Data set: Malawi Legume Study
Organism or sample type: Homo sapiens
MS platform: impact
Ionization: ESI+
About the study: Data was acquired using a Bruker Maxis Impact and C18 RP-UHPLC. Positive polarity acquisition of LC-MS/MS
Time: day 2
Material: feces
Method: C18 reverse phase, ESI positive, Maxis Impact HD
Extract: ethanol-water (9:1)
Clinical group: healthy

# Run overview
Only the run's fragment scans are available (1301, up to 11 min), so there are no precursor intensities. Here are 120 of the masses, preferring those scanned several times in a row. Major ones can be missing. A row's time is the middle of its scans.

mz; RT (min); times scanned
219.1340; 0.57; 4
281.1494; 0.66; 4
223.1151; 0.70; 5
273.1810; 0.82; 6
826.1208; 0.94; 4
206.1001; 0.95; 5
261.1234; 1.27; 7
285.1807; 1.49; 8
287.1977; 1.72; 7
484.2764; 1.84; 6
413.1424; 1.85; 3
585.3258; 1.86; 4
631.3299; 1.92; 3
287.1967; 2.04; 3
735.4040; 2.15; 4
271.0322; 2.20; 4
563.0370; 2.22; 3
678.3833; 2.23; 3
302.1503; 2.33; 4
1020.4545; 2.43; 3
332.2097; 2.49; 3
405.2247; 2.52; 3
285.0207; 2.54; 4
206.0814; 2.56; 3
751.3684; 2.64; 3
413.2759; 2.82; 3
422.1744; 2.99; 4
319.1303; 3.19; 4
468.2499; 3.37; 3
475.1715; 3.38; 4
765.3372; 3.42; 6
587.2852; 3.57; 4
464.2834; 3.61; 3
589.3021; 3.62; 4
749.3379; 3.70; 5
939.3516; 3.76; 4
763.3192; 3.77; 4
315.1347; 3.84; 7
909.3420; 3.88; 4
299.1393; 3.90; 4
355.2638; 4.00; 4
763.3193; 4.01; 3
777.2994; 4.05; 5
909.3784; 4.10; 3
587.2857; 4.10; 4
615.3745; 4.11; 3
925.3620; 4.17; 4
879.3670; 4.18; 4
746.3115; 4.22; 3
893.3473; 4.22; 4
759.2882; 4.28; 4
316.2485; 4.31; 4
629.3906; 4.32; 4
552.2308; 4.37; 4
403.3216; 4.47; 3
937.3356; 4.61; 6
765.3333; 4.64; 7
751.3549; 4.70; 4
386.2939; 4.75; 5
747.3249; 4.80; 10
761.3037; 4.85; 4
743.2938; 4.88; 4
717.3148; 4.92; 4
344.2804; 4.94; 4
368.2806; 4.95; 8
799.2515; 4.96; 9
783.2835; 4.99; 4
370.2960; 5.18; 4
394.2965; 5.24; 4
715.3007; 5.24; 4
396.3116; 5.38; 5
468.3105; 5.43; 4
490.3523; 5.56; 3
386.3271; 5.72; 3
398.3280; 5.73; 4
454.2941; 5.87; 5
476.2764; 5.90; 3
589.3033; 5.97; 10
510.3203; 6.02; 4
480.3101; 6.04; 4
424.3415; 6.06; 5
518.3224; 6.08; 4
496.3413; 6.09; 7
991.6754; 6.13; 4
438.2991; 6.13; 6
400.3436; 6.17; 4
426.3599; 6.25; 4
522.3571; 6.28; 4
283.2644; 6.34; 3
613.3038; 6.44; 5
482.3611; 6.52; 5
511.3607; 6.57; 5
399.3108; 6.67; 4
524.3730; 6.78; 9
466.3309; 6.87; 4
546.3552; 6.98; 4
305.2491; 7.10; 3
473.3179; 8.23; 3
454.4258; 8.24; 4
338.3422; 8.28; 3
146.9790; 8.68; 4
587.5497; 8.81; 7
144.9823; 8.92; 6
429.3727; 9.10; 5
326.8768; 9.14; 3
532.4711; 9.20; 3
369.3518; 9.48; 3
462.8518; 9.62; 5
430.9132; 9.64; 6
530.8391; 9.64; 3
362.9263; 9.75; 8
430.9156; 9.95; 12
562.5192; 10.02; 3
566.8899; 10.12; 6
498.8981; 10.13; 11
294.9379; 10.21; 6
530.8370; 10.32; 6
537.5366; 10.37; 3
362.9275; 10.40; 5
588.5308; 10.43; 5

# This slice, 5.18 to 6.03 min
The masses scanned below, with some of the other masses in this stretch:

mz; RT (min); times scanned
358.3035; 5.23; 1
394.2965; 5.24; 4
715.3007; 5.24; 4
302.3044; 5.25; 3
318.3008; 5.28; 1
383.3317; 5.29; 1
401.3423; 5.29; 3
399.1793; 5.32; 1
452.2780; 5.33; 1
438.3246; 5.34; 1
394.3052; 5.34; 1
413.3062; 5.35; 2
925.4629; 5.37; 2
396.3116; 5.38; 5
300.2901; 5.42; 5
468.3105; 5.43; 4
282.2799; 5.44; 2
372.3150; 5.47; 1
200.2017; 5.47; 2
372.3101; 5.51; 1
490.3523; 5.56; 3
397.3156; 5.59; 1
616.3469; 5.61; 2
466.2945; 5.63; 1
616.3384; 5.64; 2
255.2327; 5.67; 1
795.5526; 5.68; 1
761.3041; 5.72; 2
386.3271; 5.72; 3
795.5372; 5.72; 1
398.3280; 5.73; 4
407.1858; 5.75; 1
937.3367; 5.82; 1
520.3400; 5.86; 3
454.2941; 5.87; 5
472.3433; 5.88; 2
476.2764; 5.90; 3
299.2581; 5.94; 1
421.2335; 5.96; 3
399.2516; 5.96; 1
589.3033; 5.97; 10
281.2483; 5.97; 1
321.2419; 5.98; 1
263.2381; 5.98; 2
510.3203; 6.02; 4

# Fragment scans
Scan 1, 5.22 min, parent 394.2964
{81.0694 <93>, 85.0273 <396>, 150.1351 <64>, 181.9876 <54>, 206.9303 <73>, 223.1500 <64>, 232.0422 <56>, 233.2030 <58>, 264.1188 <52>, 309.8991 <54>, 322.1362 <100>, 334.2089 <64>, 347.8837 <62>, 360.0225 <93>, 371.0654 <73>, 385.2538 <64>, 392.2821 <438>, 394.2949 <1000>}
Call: Best ion formula, uncertain: C23H40NO4+.

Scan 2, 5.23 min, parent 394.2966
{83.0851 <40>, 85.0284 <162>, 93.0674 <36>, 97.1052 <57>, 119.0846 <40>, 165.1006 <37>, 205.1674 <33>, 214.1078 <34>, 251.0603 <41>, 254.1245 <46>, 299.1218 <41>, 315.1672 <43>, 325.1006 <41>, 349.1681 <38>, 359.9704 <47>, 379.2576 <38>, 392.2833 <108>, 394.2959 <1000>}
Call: Best ion formula, uncertain: C23H40NO4+. A better scan would help confirm this.

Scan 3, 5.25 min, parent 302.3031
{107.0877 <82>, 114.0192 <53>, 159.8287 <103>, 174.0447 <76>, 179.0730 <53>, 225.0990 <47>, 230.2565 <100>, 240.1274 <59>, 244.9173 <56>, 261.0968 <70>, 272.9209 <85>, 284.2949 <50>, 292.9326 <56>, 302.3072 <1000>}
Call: Best ion formula, uncertain: C18H40NO2+. A better scan would help confirm this.

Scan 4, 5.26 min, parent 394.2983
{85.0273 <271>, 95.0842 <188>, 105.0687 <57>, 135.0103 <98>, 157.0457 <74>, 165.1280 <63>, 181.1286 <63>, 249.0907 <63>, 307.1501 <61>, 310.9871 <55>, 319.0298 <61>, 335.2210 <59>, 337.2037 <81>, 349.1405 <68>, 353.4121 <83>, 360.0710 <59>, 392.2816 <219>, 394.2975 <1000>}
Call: Best ion formula, uncertain: C23H40NO4+. A better scan would help confirm this.

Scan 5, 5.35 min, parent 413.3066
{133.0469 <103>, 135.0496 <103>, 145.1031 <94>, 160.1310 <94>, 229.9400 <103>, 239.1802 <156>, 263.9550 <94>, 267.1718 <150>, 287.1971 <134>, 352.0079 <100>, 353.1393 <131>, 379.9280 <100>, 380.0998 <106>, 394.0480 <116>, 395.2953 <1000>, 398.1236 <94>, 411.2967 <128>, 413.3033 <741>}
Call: Best ion formula, uncertain: C27H41O3+.
Assigned peaks: m/z 239.1802 C18H23+ (loss of C9H18O3) | m/z 395.2953 C27H39O2+ (loss of H2O)

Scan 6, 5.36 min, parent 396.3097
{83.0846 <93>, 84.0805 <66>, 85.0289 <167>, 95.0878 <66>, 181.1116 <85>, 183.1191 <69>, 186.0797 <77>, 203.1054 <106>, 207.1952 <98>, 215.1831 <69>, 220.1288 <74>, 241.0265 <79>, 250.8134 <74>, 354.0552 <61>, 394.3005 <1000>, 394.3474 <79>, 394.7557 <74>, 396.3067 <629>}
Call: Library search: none. No confident formula. Small ions: 85.0289 C4H5O2+, 84.0805 C5H10N+, 83.0846 C6H11+.

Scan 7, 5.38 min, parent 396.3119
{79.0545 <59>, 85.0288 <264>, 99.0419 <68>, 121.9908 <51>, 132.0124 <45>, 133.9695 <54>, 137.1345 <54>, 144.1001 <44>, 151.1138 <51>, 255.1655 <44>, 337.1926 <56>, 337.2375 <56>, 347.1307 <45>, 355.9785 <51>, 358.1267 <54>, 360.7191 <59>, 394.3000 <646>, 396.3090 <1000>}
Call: Best ion formula, uncertain: C23H42NO4+.

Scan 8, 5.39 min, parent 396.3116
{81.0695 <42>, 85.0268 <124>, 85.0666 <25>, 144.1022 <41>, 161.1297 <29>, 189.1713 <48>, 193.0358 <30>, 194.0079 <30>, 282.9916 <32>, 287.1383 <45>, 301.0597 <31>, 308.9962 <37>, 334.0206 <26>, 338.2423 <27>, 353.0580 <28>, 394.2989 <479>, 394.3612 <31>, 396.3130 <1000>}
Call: Composition C23H42NO4+; not identified further. A better scan would help confirm this.

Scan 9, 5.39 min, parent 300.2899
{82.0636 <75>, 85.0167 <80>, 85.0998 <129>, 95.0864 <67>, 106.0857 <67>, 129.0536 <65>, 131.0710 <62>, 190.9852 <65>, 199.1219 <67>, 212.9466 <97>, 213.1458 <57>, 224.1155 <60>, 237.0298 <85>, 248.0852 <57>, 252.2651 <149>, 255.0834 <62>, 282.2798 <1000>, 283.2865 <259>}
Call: Likely formula C18H37NO2 ([M+H]+, ion C18H38NO2+).
Assigned peaks: m/z 95.0864 C7H11+ | m/z 106.0857 C4H12NO2+ (loss of C14H26) | m/z 282.2798 C18H36NO+ (loss of H2O)

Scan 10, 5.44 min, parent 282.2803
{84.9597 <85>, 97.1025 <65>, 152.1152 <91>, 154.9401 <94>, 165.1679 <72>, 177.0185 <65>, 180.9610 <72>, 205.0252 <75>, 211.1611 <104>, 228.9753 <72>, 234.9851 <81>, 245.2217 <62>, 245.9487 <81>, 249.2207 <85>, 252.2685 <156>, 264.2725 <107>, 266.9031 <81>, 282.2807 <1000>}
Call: Composition C18H36NO+; not identified further. A better scan would help confirm this.

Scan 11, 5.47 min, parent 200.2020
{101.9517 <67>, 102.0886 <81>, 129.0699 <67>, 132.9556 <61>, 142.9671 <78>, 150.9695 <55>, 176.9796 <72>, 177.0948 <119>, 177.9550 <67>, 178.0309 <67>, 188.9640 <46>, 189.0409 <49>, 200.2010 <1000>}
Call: Best ion formula, uncertain: C12H26NO+. A better scan would help confirm this.

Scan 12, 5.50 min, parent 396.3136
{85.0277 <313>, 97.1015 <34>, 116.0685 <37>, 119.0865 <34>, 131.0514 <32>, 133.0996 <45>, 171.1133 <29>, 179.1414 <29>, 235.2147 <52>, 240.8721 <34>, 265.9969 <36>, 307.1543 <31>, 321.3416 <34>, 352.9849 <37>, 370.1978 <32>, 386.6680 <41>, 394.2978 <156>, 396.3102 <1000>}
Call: Best ion formula, uncertain: C23H42NO4+. A better scan would help confirm this.

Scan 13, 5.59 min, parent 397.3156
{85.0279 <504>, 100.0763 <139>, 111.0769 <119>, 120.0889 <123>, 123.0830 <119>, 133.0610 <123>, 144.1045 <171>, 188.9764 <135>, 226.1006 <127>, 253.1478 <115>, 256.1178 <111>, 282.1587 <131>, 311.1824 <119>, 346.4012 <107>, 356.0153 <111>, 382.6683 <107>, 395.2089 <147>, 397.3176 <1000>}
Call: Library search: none. No confident formula. Small ions: 100.0763 C5H10NO+.

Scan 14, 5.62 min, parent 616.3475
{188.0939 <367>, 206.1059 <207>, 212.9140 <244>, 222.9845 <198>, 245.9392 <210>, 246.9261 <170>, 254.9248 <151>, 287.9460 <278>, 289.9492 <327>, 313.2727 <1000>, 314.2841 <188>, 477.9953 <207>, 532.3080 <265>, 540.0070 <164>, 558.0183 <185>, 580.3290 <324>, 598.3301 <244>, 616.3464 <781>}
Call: Best ion formula, uncertain: C27H55NO12P+.

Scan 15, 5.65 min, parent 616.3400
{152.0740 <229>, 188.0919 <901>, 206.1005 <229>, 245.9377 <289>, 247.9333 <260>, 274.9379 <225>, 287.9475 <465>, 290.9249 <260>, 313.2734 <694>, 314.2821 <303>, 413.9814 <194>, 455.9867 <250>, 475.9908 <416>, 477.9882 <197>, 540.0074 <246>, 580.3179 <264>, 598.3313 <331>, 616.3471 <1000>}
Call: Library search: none. No confident formula. Neutral losses: H2O to 598.3313, 2 H2O to 580.3179.

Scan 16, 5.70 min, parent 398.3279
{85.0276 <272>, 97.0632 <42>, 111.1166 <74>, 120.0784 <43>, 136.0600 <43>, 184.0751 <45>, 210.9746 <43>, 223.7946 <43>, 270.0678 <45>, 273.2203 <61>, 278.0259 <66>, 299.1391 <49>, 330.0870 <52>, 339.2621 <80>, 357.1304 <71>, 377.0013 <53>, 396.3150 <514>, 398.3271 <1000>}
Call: Best ion formula, uncertain: C23H44NO4+.

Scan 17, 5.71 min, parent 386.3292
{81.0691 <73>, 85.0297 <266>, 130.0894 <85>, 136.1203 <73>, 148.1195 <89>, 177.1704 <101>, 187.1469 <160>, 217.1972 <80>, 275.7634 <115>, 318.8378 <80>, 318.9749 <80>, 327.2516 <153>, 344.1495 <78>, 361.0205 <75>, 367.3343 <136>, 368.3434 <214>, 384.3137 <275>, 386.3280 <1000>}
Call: Best ion formula, uncertain: C22H44NO4+. A better scan would help confirm this.

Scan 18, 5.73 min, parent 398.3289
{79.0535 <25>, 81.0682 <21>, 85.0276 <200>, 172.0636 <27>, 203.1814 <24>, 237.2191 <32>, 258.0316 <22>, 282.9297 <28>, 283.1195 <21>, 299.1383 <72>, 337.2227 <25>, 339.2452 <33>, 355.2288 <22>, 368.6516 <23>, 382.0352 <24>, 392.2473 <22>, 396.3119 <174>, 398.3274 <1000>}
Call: Composition C23H44NO4+; not identified further. A better scan would help confirm this.

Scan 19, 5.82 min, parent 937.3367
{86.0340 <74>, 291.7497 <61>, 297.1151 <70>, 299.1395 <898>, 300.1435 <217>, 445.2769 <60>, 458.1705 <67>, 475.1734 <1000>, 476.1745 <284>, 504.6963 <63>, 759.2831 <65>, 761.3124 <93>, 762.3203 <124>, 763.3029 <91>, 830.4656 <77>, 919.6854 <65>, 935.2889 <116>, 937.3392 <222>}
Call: Likely formula C45H52N4O18 ([M+H]+, ion C45H53N4O18+). Class: Tetrapyrroles and derivatives.
Assigned peaks: m/z 299.1395 C17H19N2O3+ | m/z 458.1705 C26H24N3O5+ | m/z 762.3203 C40H48N3O12+ (loss of C5H5NO6) | m/z 937.3392 C45H53N4O18+ (precursor)
Possible structures for C45H52N4O18 [M+H]+ (probability): Bilirubin diglucuronide, C=CC1=C(C)C(=Cc2[nH]c(Cc3[nH]c(C=C4NC(=O)C(C)=C4C=C)c(C)c3CCC(=O)OC3OC(C(=O)O)C(O)C(O)C3O)c(CCC(=O)OC3OC(C(=O)O)C(O)C(O)C3O)c2C)NC1=O 0.21 | other 0.79

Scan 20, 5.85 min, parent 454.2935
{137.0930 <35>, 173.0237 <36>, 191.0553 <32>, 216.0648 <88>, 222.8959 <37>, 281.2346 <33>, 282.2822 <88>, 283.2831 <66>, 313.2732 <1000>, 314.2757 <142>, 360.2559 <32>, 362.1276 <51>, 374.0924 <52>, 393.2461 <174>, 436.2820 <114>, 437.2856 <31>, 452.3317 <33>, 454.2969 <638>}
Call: LPE 16:0, C21H44NO7P, [M+H]+; lysophosphatidylethanolamine by its class-specific fragments.
Assigned peaks: m/z 313.2732 C19H37O3+ (loss of C2H8NO4P) | m/z 436.2820 C21H43NO6P+ (loss of H2O) | m/z 454.2969 C21H45NO7P+ (precursor)

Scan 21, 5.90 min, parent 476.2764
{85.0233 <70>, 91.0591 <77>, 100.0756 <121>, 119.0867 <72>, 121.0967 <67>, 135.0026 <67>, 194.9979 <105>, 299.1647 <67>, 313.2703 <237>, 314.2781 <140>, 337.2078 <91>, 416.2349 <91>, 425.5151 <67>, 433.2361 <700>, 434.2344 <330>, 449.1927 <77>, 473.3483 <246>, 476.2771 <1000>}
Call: Elutes with scan 20, and together they fit one molecule, C21H44NO7P, as [M+H]+ there and [M+Na]+ here. So this ion is probably C21H44NNaO7P+.

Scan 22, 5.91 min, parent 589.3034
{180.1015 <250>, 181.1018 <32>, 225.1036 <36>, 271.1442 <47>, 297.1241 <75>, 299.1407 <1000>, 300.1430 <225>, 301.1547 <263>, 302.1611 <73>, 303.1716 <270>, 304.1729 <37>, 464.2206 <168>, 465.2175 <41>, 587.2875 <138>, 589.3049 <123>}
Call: [M+H]+ of C33H40N4O6; a weak lead is C=CC1=C(C)C(Cc2[nH]c(Cc3[nH]c(C=C4NC(=O)C(C)=C4CC)c(C)c3CCC(=O)O)c(CCC(=O)O)c2C)NC1=O or something close to it. Class: Tetrapyrroles and derivatives.
Assigned peaks: m/z 180.1015 C10H14NO2+ | m/z 271.1442 C16H19N2O2+ | m/z 297.1241 C17H17N2O3+ | m/z 301.1547 C17H21N2O3+ | m/z 302.1611 C14H24NO6+ | m/z 303.1716 C17H23N2O3+ | m/z 465.2175 C30H29N2O3+ | m/z 589.3049 C33H41N4O6+ (precursor)

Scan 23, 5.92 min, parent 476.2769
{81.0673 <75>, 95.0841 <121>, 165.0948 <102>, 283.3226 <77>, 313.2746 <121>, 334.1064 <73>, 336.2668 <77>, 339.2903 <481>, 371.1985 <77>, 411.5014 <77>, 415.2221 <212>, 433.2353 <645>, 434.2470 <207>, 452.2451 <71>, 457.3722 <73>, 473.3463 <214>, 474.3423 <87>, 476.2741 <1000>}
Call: Elutes with scan 20, and together they fit one molecule, C21H44NO7P, as [M+H]+ there and [M+Na]+ here. A weak lead: LPE 16:0, C21H44NO7P, [M+Na]+.

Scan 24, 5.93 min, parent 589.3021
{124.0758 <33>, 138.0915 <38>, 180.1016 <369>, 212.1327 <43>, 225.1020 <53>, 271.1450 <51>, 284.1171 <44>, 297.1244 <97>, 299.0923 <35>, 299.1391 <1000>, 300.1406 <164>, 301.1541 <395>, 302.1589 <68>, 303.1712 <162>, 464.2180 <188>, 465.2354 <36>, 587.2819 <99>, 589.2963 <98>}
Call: [M+H]+ of C33H40N4O6; a weak lead is C=CC1=C(C)C(Cc2[nH]c(Cc3[nH]c(C=C4NC(=O)C(C)=C4CC)c(C)c3CCC(=O)O)c(CCC(=O)O)c2C)NC1=O or something close to it. Class: Tetrapyrroles and derivatives.
Assigned peaks: m/z 180.1016 C10H14NO2+ | m/z 225.1020 C14H13N2O+ | m/z 271.1450 C16H19N2O2+ | m/z 284.1171 C19H14N3+ | m/z 297.1244 C17H17N2O3+ | m/z 299.1391 C17H19N2O3+ | m/z 301.1541 C17H21N2O3+ | m/z 303.1712 C17H23N2O3+ | m/z 464.2180 C26H30N3O5+ (loss of C7H11NO) | m/z 589.2963 C33H41N4O6+ (precursor)

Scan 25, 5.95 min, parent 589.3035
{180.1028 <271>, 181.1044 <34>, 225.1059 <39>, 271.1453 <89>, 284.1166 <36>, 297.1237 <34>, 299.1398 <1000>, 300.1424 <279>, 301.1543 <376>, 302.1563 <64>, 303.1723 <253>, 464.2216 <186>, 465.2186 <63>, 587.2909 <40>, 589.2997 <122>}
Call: [M+H]+ of C33H40N4O6; a weak lead is C=CC1=C(C)C(Cc2[nH]c(Cc3[nH]c(C=C4NC(=O)C(C)=C4CC)c(C)c3CCC(=O)O)c(CCC(=O)O)c2C)NC1=O or something close to it.
Assigned peaks: m/z 180.1028 C10H14NO2+ | m/z 271.1453 C16H19N2O2+ | m/z 299.1398 C17H19N2O3+ | m/z 301.1543 C17H21N2O3+ | m/z 465.2186 C30H29N2O3+ | m/z 589.2997 C33H41N4O6+ (precursor)

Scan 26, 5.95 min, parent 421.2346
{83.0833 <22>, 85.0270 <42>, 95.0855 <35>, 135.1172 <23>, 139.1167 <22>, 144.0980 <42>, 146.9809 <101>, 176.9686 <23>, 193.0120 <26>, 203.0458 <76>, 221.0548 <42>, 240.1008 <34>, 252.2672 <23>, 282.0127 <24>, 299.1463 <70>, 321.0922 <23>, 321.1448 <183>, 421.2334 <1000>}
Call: Tentatively Tri(butoxyethyl)phosphate, CCCCOCCOP(=O)(OCCOCCCC)OCCOCCCC (C18H39O7P, [M+Na]+).

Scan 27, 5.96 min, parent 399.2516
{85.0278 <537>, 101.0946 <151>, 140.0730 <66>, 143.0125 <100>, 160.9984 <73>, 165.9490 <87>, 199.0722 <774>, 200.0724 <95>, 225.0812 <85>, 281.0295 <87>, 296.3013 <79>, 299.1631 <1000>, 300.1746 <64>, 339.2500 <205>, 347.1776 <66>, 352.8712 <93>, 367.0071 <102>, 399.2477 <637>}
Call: Comes out with scan 26, and together they fit one molecule, C18H39O7P, as [M+Na]+ there and [M+H]+ here. [M+H]+ of C18H39O7P; a weak lead is Tri(butoxyethyl)phosphate, CCCCOCCOP(=O)(OCCOCCCC)OCCOCCCC or something close to it.
Assigned peaks: m/z 85.0278 C4H5O2+ | m/z 199.0722 C6H16O5P+ | m/z 299.1631 C12H28O6P+ (loss of C6H12O) | m/z 399.2477 C18H40O7P+ (precursor)
Possible structures for C18H39O7P [M+H]+ (probability): Tri(butoxyethyl)phosphate, CCCCOCCOP(=O)(OCCOCCCC)OCCOCCCC 0.69 | tris[1-(2-methylpropoxy)ethyl] phosphate, CC(C)COC(C)OP(=O)(OC(C)OCC(C)C)OC(C)OCC(C)C 0.07 | other 0.24

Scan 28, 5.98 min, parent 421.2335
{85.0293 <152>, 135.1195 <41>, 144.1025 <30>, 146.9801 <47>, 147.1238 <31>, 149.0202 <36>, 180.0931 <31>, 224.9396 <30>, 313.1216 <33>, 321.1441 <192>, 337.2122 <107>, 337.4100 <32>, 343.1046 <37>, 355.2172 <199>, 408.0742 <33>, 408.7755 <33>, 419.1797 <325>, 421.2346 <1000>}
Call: Composition C18H39NaO7P+; not identified further. A better scan would help confirm this.

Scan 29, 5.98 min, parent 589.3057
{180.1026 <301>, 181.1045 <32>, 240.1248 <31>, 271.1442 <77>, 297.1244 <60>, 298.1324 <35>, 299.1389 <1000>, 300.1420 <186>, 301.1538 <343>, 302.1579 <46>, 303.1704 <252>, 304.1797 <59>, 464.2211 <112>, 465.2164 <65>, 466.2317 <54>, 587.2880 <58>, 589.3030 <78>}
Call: [M+H]+ of C33H40N4O6; a weak lead is C=CC1=C(C)C(Cc2[nH]c(Cc3[nH]c(C=C4NC(=O)C(C)=C4CC)c(C)c3CCC(=O)O)c(CCC(=O)O)c2C)NC1=O or something close to it. Class: Tetrapyrroles and derivatives.
Assigned peaks: m/z 180.1026 C10H14NO2+ | m/z 271.1442 C16H19N2O2+ | m/z 297.1244 C17H17N2O3+ | m/z 299.1389 C17H19N2O3+ | m/z 301.1538 C17H21N2O3+ | m/z 303.1704 C17H23N2O3+ | m/z 304.1797 C20H22N3+ | m/z 466.2317 C26H32N3O5+ (loss of C7H9NO) | m/z 589.3030 C33H41N4O6+ (precursor)

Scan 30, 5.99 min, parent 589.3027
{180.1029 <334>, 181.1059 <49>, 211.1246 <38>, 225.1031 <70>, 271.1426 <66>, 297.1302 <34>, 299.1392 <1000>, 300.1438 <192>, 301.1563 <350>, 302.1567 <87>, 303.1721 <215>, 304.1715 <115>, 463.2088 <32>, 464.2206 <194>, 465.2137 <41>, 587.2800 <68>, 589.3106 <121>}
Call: [M+H]+ of C33H40N4O6; a weak lead is C=CC1=C(C)C(Cc2[nH]c(Cc3[nH]c(C=C4NC(=O)C(C)=C4CC)c(C)c3CCC(=O)O)c(CCC(=O)O)c2C)NC1=O or something close to it. Class: Tetrapyrroles and derivatives.
Assigned peaks: m/z 180.1029 C10H14NO2+ | m/z 225.1031 C14H13N2O+ | m/z 271.1426 C16H19N2O2+ | m/z 299.1392 C17H19N2O3+ | m/z 304.1715 C21H22NO+

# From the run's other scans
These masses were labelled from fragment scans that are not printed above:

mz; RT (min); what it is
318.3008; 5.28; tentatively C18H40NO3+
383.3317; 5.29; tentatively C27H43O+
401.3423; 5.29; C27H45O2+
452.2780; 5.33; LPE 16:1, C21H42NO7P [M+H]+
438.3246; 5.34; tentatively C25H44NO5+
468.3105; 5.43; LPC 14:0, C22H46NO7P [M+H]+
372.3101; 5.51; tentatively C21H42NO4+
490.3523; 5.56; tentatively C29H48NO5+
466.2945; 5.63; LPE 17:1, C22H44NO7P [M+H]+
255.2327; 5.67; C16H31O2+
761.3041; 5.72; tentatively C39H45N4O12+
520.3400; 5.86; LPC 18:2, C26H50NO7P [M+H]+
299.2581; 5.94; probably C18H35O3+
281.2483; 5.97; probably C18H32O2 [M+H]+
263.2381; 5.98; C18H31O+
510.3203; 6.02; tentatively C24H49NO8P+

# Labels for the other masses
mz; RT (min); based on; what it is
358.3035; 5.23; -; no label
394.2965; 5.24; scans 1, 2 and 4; tentatively C23H40NO4+
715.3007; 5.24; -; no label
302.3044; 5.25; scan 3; tentatively C18H40NO2+
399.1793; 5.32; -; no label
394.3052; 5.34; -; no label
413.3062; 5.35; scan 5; tentatively C27H41O3+
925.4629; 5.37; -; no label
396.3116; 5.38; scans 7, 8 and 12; tentatively C23H42NO4+
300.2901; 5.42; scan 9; probably C18H37NO2 [M+H]+
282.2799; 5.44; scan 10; probably C18H36NO+
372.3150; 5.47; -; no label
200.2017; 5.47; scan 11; tentatively C12H26NO+
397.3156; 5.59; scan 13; no label
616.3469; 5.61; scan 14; tentatively C27H55NO12P+
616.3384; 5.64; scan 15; no label
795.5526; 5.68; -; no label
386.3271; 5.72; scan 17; tentatively C22H44NO4+
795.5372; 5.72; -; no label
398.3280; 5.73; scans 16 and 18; tentatively C23H44NO4+
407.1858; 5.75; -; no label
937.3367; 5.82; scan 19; probably C45H52N4O18 [M+H]+
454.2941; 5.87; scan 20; LPE 16:0, C21H44NO7P [M+H]+
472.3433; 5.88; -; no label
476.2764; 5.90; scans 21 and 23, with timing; probably [M+Na]+ of the molecule that gives 454.2941 (LPE 16:0)
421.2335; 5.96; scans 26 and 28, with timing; probably [M+Na]+ of the molecule that gives 399.2516 (tentatively Tri(butoxyethyl)phosphate or an isomer), usually a lab contaminant
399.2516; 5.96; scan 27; tentatively Tri(butoxyethyl)phosphate or an isomer, C18H39O7P [M+H]+, usually a lab contaminant
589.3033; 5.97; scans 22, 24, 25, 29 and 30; tentatively C=CC1=C(C)C(Cc2[nH]c(Cc3[nH]c(C=C4NC(=O)C(C)=C4CC)c(C)c3CCC(=O)O)c(CCC(=O)O)c2C)NC1=O or an isomer, C33H40N4O6 [M+H]+
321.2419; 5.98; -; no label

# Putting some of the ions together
- At 5.87 min, 2 masses probably come from one molecule, LPE 16:0 (C21H44NO7P): 454.2941 [M+H]+ and 476.2764 [M+Na]+.
- At 5.96 min, 2 masses probably come from one molecule, tentatively Tri(butoxyethyl)phosphate or an isomer (C18H39O7P), usually a lab contaminant: 399.2516 [M+H]+ and 421.2335 [M+Na]+.